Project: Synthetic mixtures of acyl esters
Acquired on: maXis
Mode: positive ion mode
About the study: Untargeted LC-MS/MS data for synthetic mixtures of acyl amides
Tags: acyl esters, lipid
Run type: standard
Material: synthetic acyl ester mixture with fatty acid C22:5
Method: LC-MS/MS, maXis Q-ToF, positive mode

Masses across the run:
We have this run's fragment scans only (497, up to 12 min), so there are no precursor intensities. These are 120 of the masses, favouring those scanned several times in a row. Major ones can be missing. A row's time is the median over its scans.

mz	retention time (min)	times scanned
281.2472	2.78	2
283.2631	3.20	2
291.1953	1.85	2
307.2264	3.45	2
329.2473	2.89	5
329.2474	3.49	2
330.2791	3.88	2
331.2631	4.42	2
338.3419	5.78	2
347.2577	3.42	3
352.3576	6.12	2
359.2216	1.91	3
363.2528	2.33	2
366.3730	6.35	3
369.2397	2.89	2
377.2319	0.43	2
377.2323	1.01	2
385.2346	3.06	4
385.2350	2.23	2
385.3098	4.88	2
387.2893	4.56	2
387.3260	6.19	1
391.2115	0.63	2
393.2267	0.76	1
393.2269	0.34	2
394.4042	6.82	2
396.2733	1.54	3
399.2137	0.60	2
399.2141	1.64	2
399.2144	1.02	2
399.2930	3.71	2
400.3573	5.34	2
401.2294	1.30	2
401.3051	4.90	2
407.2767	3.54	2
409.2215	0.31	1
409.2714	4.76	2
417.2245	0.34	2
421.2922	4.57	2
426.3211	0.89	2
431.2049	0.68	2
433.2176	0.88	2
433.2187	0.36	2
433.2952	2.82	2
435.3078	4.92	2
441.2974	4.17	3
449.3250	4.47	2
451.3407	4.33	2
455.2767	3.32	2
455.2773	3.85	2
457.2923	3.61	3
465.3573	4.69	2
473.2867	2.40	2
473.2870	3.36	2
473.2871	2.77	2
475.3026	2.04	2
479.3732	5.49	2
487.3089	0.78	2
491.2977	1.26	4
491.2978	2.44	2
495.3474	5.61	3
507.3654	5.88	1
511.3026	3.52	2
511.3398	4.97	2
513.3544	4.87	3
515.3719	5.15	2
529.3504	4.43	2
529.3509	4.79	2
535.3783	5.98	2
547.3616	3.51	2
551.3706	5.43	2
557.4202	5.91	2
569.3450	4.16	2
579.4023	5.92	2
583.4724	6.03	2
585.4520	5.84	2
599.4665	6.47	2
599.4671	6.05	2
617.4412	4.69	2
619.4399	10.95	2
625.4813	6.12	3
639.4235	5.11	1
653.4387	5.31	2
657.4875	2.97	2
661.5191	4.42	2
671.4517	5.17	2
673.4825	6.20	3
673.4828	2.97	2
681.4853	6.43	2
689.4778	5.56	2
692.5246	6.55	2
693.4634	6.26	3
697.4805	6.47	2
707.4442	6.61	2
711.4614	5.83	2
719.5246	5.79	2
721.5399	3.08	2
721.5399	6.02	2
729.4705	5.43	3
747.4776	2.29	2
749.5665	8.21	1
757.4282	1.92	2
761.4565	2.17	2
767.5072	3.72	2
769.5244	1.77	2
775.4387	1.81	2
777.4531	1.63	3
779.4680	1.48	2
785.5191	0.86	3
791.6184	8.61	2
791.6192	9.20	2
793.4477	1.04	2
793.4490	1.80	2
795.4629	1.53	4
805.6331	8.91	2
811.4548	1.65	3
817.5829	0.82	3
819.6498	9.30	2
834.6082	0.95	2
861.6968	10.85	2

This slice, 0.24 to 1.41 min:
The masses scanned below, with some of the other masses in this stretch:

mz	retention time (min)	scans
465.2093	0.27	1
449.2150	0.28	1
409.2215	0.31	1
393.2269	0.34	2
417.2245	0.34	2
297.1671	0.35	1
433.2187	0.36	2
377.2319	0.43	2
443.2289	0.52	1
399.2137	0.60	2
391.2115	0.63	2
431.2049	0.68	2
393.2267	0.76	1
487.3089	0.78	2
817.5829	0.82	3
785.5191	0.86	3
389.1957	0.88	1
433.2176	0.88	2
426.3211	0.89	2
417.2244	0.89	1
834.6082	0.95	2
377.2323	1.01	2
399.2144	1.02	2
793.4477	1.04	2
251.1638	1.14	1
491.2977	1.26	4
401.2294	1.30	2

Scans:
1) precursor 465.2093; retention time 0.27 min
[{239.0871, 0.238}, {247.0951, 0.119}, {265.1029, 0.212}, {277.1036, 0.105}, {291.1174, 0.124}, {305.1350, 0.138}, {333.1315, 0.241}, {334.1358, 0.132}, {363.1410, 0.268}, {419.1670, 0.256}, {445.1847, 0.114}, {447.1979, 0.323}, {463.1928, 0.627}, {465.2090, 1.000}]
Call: Precursor loses H2O to 447.1979, C2H6O to 419.1670.

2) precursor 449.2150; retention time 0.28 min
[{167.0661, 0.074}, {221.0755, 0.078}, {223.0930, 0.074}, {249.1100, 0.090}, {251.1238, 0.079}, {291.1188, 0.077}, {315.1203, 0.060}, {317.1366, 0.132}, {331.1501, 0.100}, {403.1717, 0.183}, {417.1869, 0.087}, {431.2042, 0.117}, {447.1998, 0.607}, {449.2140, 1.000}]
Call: Best ion formula, uncertain: C22H34NaO8+.

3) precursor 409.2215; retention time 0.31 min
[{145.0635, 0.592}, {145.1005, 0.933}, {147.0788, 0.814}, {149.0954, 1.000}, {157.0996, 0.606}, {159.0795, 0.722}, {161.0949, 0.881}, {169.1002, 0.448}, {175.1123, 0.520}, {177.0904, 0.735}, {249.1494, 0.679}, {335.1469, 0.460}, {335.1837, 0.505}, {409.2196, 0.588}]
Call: Best ion formula, uncertain: C22H33O7+.
Assigned peaks:
145.0635 = C10H9O+
149.0954 = C10H13O+
159.0795 = C11H11O+
161.0949 = C11H13O+
177.0904 = C11H13O2+
335.1469 = C18H23O6+ loss of C4H10O
335.1837 = C19H27O5+ loss of C3H6O2
409.2196 = C22H33O7+ precursor

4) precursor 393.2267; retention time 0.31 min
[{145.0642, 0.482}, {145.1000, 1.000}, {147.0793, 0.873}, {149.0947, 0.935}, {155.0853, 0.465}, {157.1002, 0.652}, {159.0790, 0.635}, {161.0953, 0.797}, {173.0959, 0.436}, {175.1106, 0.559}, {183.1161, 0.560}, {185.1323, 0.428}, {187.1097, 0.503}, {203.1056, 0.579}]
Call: Likely formula C22H32O6 ([M+H]+, ion C22H33O6+).
Assigned peaks:
145.0642 = C10H9O+
147.0793 = C10H11O+
149.0947 = C10H13O+
155.0853 = C12H11+
159.0790 = C11H11O+
161.0953 = C11H13O+
173.0959 = C12H13O+
175.1106 = C12H15O+
183.1161 = C14H15+
203.1056 = C13H15O2+

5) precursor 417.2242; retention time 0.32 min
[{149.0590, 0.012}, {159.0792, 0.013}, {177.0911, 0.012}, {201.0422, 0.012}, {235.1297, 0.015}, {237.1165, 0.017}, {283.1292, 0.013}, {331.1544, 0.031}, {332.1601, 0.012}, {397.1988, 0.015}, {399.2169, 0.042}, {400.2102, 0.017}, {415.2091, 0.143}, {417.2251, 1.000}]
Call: Best ion formula, uncertain: C22H34NaO6+.

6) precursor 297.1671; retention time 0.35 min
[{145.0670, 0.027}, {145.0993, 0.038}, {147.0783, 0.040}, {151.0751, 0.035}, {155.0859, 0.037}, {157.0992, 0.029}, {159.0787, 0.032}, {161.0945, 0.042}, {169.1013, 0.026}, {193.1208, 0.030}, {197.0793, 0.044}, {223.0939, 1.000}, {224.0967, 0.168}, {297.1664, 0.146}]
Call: Best ion formula, uncertain: C14H26NaO5+.
Assigned peaks:
223.0939 = C10H16NaO4+ loss of C4H10O
297.1664 = C14H26NaO5+ precursor

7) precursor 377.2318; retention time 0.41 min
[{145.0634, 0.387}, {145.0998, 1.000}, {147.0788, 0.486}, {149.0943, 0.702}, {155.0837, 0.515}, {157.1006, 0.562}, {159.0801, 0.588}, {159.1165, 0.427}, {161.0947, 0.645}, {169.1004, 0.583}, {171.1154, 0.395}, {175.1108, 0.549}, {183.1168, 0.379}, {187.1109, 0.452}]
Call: Likely formula C22H32O5 ([M+H]+, ion C22H33O5+).
Assigned peaks:
145.0634 = C10H9O+
159.0801 = C11H11O+
161.0947 = C11H13O+
175.1108 = C12H15O+
183.1168 = C14H15+
187.1109 = C13H15O+

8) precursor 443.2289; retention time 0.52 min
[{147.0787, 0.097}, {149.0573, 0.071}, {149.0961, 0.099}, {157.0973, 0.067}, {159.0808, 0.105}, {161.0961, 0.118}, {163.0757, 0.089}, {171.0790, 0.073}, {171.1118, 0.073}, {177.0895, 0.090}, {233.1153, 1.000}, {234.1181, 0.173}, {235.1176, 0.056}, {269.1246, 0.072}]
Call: By mass alone: 149.0961 C10H13O+.

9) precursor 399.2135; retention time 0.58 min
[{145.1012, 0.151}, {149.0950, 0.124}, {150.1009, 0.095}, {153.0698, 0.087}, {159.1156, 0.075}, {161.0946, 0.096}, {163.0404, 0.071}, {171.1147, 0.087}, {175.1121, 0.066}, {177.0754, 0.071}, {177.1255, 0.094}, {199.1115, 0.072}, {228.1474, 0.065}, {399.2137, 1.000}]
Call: Likely formula C22H32O5 ([M+Na]+, ion C22H32NaO5+).
Assigned peaks:
149.0950 = C10H13O+
153.0698 = C12H9+
161.0946 = C11H13O+
177.0754 = C7H13O5+
199.1115 = C14H15O+
228.1474 = C14H21NaO+•
399.2137 = C22H32NaO5+ precursor

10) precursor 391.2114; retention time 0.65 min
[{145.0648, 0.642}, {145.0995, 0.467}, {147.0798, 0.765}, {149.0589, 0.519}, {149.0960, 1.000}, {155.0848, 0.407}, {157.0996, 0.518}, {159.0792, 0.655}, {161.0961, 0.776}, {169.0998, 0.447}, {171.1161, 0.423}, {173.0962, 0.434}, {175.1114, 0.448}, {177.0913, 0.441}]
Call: Likely formula C22H30O6 ([M+H]+, ion C22H31O6+).
Assigned peaks:
145.0648 = C10H9O+
147.0798 = C10H11O+
149.0589 = C9H9O2+
149.0960 = C10H13O+
155.0848 = C12H11+
159.0792 = C11H11O+
161.0961 = C11H13O+
173.0962 = C12H13O+
175.1114 = C12H15O+
177.0913 = C11H13O2+

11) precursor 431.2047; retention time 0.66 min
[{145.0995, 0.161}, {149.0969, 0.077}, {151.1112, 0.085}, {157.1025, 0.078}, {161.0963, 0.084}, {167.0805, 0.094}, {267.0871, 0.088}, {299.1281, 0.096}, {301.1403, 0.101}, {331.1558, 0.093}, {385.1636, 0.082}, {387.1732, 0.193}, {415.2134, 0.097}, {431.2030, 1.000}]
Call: Best ion formula, uncertain: C24H31O7+. The call may need more than this one scan.

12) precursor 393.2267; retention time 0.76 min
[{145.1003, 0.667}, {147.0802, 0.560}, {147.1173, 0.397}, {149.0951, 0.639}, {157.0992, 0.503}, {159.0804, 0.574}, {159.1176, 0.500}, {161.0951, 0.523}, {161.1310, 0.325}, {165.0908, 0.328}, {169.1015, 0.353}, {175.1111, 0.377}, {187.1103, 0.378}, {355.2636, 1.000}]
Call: Likely formula C22H32O6 ([M+H]+, ion C22H33O6+).
Assigned peaks:
147.0802 = C10H11O+
149.0951 = C10H13O+
159.0804 = C11H11O+
161.0951 = C11H13O+
165.0908 = C10H13O2+
175.1111 = C12H15O+
187.1103 = C13H15O+

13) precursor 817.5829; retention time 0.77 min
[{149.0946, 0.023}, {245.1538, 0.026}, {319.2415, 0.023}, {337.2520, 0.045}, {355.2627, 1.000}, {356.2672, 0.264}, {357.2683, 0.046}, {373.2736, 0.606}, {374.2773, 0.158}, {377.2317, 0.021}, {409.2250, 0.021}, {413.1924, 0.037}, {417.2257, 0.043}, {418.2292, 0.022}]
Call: Ion formula C48H81O10+; adduct and structure open. Class: Steroids and steroid derivatives.
Assigned peaks:
337.2520 = C24H33O+
355.2627 = C24H35O2+
373.2736 = C24H37O3+
417.2257 = C24H33O6+

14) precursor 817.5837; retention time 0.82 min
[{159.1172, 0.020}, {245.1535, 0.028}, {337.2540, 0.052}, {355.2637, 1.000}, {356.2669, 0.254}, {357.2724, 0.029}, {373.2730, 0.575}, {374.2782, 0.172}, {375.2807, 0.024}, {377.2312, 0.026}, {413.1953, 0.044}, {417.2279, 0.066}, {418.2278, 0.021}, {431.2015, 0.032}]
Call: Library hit: cholic acid; C24H40O5; [2M+H]+; CC(CCC(=O)O)C1CCC2C3C(O)CC4CC(O)CCC4(C)C3CC(O)C12C. Alternative with the same formula: Muricholic acid (CC(CCC(=O)O)C1CCC2C3C(O)C(O)C4CC(O)CCC4(C)C3CCC12C). Class: Steroids and steroid derivatives.
Assigned peaks:
245.1535 = C16H21O2+
373.2730 = C24H37O3+

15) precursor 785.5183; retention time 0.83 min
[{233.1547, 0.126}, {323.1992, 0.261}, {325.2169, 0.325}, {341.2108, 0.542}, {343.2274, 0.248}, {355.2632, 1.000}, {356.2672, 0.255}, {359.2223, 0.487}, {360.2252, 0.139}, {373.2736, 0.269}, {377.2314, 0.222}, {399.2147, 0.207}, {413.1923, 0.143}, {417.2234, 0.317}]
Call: Unknown.

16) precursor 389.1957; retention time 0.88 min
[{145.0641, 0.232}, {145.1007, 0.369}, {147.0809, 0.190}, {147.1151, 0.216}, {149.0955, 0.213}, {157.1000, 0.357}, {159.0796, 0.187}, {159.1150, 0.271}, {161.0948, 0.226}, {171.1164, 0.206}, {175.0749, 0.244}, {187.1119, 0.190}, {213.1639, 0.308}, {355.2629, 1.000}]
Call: Best ion formula, uncertain: C22H29O6+.
Assigned peaks:
145.0641 = C10H9O+
149.0955 = C10H13O+
159.0796 = C11H11O+
161.0948 = C11H13O+
175.0749 = C11H11O2+
187.1119 = C13H15O+
213.1639 = C16H21+

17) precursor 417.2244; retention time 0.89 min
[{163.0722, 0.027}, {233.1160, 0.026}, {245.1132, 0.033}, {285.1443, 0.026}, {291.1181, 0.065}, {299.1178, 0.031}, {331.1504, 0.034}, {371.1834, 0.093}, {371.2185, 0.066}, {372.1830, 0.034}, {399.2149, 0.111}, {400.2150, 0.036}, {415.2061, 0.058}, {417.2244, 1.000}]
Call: Ion formula C22H34NaO6+; adduct and structure open.

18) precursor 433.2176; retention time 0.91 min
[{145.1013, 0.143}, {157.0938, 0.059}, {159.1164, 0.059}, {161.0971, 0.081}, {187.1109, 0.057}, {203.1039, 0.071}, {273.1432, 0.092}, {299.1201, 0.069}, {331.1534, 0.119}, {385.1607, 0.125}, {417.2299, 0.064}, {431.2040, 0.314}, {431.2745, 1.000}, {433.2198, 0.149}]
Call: Unknown.

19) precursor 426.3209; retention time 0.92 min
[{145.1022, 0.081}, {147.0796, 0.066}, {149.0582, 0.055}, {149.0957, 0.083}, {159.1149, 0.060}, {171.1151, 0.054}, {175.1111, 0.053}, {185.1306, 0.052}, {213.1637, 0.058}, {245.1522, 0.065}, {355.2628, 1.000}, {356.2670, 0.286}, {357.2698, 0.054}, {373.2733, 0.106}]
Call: Elutes with scan 14, and together they fit one molecule, C24H40O5, as [2M+H]+ there and [M+NH4]+ here. Likely cholic acid, CC(CCC(=O)O)C1CCC2C3C(O)CC4CC(O)CCC4(C)C3CC(O)C12C or a close isomer (C24H40O5, [M+NH4]+). Class: Steroids and steroid derivatives.
Assigned peaks:
147.0796 = C10H11O+
149.0582 = C9H9O2+
149.0957 = C10H13O+
175.1111 = C12H15O+
213.1637 = C16H21+
355.2628 = C24H35O2+
373.2733 = C24H37O3+ loss of 2 H2O + NH3
Candidates for C24H40O5 [M+NH4]+, with the chance of each:
cholic acid, CC(CCC(=O)O)C1CCC2C3C(O)CC4CC(O)CCC4(C)C3CC(O)C12C: 0.21
1beta,3alpha,7alpha-Trihydroxy-5beta-cholan-24-oic Acid, CC(CCC(=O)O)C1CCC2C3C(O)CC4CC(O)CC(O)C4(C)C3CCC12C: 0.05
CC(CCC(=O)O)C1CC(O)C2C3CCC4CC(O)CCC4(C)C3C(O)CC12C: 0.05
avicholic acid, CC(CCC(=O)O)C1C(O)CC2C3C(O)CC4CC(O)CCC4(C)C3CCC21C: 0.05
none of these: 0.64

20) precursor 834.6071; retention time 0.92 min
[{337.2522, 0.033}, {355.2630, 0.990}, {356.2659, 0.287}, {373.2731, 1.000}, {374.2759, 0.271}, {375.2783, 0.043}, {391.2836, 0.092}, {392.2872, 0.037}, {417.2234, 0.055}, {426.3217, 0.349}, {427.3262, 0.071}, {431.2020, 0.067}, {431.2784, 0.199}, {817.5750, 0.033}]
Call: Ion formula C48H84NO10+; adduct and structure open. Class: Steroids and steroid derivatives.
Assigned peaks:
355.2630 = C24H35O2+
373.2731 = C24H37O3+
391.2836 = C24H39O4+
426.3217 = C24H44NO5+
431.2784 = C26H39O5+

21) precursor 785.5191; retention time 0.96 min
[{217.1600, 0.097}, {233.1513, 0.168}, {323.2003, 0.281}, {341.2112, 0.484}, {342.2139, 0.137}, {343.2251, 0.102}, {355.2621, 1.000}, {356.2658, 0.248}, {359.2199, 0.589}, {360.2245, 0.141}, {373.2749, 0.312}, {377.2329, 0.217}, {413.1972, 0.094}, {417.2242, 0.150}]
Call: Unassigned.

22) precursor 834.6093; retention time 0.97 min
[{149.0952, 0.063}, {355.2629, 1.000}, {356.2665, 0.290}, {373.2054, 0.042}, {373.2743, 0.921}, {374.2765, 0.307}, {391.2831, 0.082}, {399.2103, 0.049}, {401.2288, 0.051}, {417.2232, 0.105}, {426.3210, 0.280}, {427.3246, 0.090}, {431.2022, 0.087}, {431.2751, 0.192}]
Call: Ion formula C48H84NO10+; adduct and structure open. Class: Steroids and steroid derivatives.
Assigned peaks:
149.0952 = C10H13O+
355.2629 = C24H35O2+
373.2054 = C15H33O10+
373.2743 = C27H35N+•
391.2831 = C24H39O4+
399.2103 = C31H27+
401.2288 = C24H33O5+
426.3210 = C24H44NO5+

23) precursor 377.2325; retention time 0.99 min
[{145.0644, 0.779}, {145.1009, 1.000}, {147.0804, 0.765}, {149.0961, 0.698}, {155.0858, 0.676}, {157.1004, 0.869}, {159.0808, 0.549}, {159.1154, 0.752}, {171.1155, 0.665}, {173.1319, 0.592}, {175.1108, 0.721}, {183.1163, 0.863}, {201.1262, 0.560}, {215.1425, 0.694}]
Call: Likely formula C22H32O5 ([M+H]+, ion C22H33O5+).
Assigned peaks:
145.0644 = C10H9O+
147.0804 = C10H11O+
149.0961 = C10H13O+
155.0858 = C12H11+
159.0808 = C11H11O+
175.1108 = C12H15O+
183.1163 = C14H15+
201.1262 = C14H17O+
215.1425 = C15H19O+

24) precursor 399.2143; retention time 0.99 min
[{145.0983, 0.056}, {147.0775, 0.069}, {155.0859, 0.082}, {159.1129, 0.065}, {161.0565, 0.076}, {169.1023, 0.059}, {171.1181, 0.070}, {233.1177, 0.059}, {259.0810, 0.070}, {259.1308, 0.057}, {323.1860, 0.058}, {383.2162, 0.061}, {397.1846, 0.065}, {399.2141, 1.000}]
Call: Appears at about the same time as scan 23, and the two masses fit one molecule, C22H32O5, as [M+H]+ there and [M+Na]+ here. That would make the ion C22H32NaO5+.

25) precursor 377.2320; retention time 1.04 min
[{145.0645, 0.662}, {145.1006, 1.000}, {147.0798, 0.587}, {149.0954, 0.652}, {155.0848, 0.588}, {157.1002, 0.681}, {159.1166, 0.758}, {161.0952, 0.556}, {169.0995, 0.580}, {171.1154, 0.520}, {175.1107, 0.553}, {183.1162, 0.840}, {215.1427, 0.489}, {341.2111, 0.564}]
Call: Ion formula C22H33O5+; adduct and structure open.
Assigned peaks:
145.0645 = C10H9O+
147.0798 = C10H11O+
149.0954 = C10H13O+
155.0848 = C12H11+
161.0952 = C11H13O+
175.1107 = C12H15O+
183.1162 = C14H15+
215.1427 = C15H19O+
341.2111 = C22H29O3+ loss of 2 H2O

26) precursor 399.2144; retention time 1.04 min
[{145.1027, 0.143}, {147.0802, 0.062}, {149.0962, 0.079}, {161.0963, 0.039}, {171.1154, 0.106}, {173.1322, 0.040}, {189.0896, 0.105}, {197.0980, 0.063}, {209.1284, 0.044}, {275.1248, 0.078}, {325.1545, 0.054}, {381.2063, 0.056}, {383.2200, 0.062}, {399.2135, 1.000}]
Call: Elutes with scan 23, and together they fit one molecule, C22H32O5, as [M+H]+ there and [M+Na]+ here. So this ion is probably C22H32NaO5+.
Assigned peaks:
147.0802 = C10H11O+
149.0962 = C10H13O+
161.0963 = C11H13O+
189.0896 = C12H13O2+
275.1248 = C14H20NaO4+

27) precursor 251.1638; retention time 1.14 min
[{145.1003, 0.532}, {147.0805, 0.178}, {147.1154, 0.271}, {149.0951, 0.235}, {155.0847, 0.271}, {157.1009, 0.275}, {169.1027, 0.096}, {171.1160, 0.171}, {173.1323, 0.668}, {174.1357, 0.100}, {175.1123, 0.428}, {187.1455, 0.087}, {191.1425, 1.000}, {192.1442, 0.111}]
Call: Ion formula C15H23O3+; adduct and structure open.
Assigned peaks:
147.0805 = C10H11O+
149.0951 = C10H13O+
155.0847 = C12H11+
191.1425 = C13H19O+ loss of C2H4O2

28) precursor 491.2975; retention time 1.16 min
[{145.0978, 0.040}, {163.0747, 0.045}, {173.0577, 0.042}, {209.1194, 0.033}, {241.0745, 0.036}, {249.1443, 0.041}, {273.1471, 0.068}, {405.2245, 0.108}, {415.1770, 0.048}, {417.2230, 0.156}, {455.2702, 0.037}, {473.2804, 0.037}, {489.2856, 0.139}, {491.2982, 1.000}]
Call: Best ion formula, uncertain: C26H44NaO7+.

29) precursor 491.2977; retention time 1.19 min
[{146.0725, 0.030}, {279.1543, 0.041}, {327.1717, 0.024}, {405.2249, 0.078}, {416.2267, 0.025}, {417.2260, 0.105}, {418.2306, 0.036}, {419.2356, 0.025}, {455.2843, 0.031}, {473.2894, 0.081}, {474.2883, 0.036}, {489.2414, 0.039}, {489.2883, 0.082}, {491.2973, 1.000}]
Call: Best ion formula, uncertain: C26H44NaO7+.

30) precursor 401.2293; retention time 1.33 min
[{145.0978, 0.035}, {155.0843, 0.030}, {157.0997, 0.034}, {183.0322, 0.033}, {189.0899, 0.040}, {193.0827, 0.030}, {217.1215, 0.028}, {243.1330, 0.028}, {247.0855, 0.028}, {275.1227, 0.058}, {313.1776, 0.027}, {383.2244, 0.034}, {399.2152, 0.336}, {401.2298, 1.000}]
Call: By mass alone: 155.0843 C12H11+.

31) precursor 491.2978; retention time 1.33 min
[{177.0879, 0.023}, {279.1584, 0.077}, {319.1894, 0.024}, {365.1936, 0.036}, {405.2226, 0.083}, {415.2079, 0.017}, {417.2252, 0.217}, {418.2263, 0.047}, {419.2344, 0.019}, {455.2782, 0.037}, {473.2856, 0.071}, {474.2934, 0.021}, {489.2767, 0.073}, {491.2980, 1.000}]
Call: Best ion formula, uncertain: C26H44NaO7+.
Assigned peaks:
177.0879 = C9H14NaO2+
279.1584 = C16H23O4+
319.1894 = C19H27O4+
405.2226 = C21H34NaO6+ loss of C5H10O
417.2252 = C22H34NaO6+ loss of C4H10O
473.2856 = C26H42NaO6+ loss of H2O
491.2980 = C26H44NaO7+ precursor

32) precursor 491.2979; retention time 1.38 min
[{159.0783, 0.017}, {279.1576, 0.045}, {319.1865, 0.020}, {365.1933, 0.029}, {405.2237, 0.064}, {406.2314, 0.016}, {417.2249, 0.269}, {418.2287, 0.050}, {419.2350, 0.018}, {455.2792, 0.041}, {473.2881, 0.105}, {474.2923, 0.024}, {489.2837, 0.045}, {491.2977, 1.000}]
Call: Best ion formula, uncertain: C26H44NaO7+.
Assigned peaks:
159.0783 = C9H12NaO+
279.1576 = C16H23O4+
319.1865 = C17H28NaO4+
417.2249 = C22H34NaO6+ loss of C4H10O
491.2977 = C26H44NaO7+ precursor

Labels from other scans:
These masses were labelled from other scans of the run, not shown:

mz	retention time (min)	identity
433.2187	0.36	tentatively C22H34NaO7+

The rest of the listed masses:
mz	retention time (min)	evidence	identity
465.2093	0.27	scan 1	not assigned
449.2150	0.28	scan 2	tentatively C22H34NaO8+
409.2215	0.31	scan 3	tentatively C22H33O7+
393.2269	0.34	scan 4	probably C22H32O6 [M+H]+
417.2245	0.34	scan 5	tentatively C22H34NaO6+
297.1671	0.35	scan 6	tentatively C14H26NaO5+
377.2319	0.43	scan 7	probably C22H32O5 [M+H]+
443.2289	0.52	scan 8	not assigned
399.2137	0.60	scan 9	probably C22H32O5 [M+Na]+
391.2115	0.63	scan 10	probably C22H30O6 [M+H]+
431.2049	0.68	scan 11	tentatively C24H31O7+
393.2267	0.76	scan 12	probably C22H32O6 [M+H]+
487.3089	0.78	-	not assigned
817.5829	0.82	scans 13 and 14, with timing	probably [2M+H]+ of the molecule that gives 426.3211 (likely cholic acid or an isomer)
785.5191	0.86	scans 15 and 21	not assigned
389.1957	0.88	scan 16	tentatively C22H29O6+
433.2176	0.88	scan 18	not assigned
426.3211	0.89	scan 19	likely cholic acid or an isomer, C24H40O5 [M+NH4]+
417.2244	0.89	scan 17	probably C22H34NaO6+
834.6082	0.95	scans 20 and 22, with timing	probably [2M+NH4]+ of the molecule that gives 426.3211 (likely cholic acid or an isomer)
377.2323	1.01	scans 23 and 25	probably C22H32O5 [M+H]+
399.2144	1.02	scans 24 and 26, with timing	probably [M+Na]+ of the molecule that gives 377.2323 (C22H32O5)
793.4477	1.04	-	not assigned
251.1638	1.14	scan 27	C15H23O3+
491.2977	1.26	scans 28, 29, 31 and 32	tentatively C26H44NaO7+
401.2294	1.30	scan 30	not assigned

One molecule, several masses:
- At 0.89 min, 3 masses probably come from one molecule, likely cholic acid or an isomer (C24H40O5): 426.3211 [M+NH4]+, 817.5829 [2M+H]+ and 834.6082 [2M+NH4]+.
- At 1.01 min, 2 masses probably come from one molecule, C22H32O5: 377.2323 [M+H]+ and 399.2144 [M+Na]+.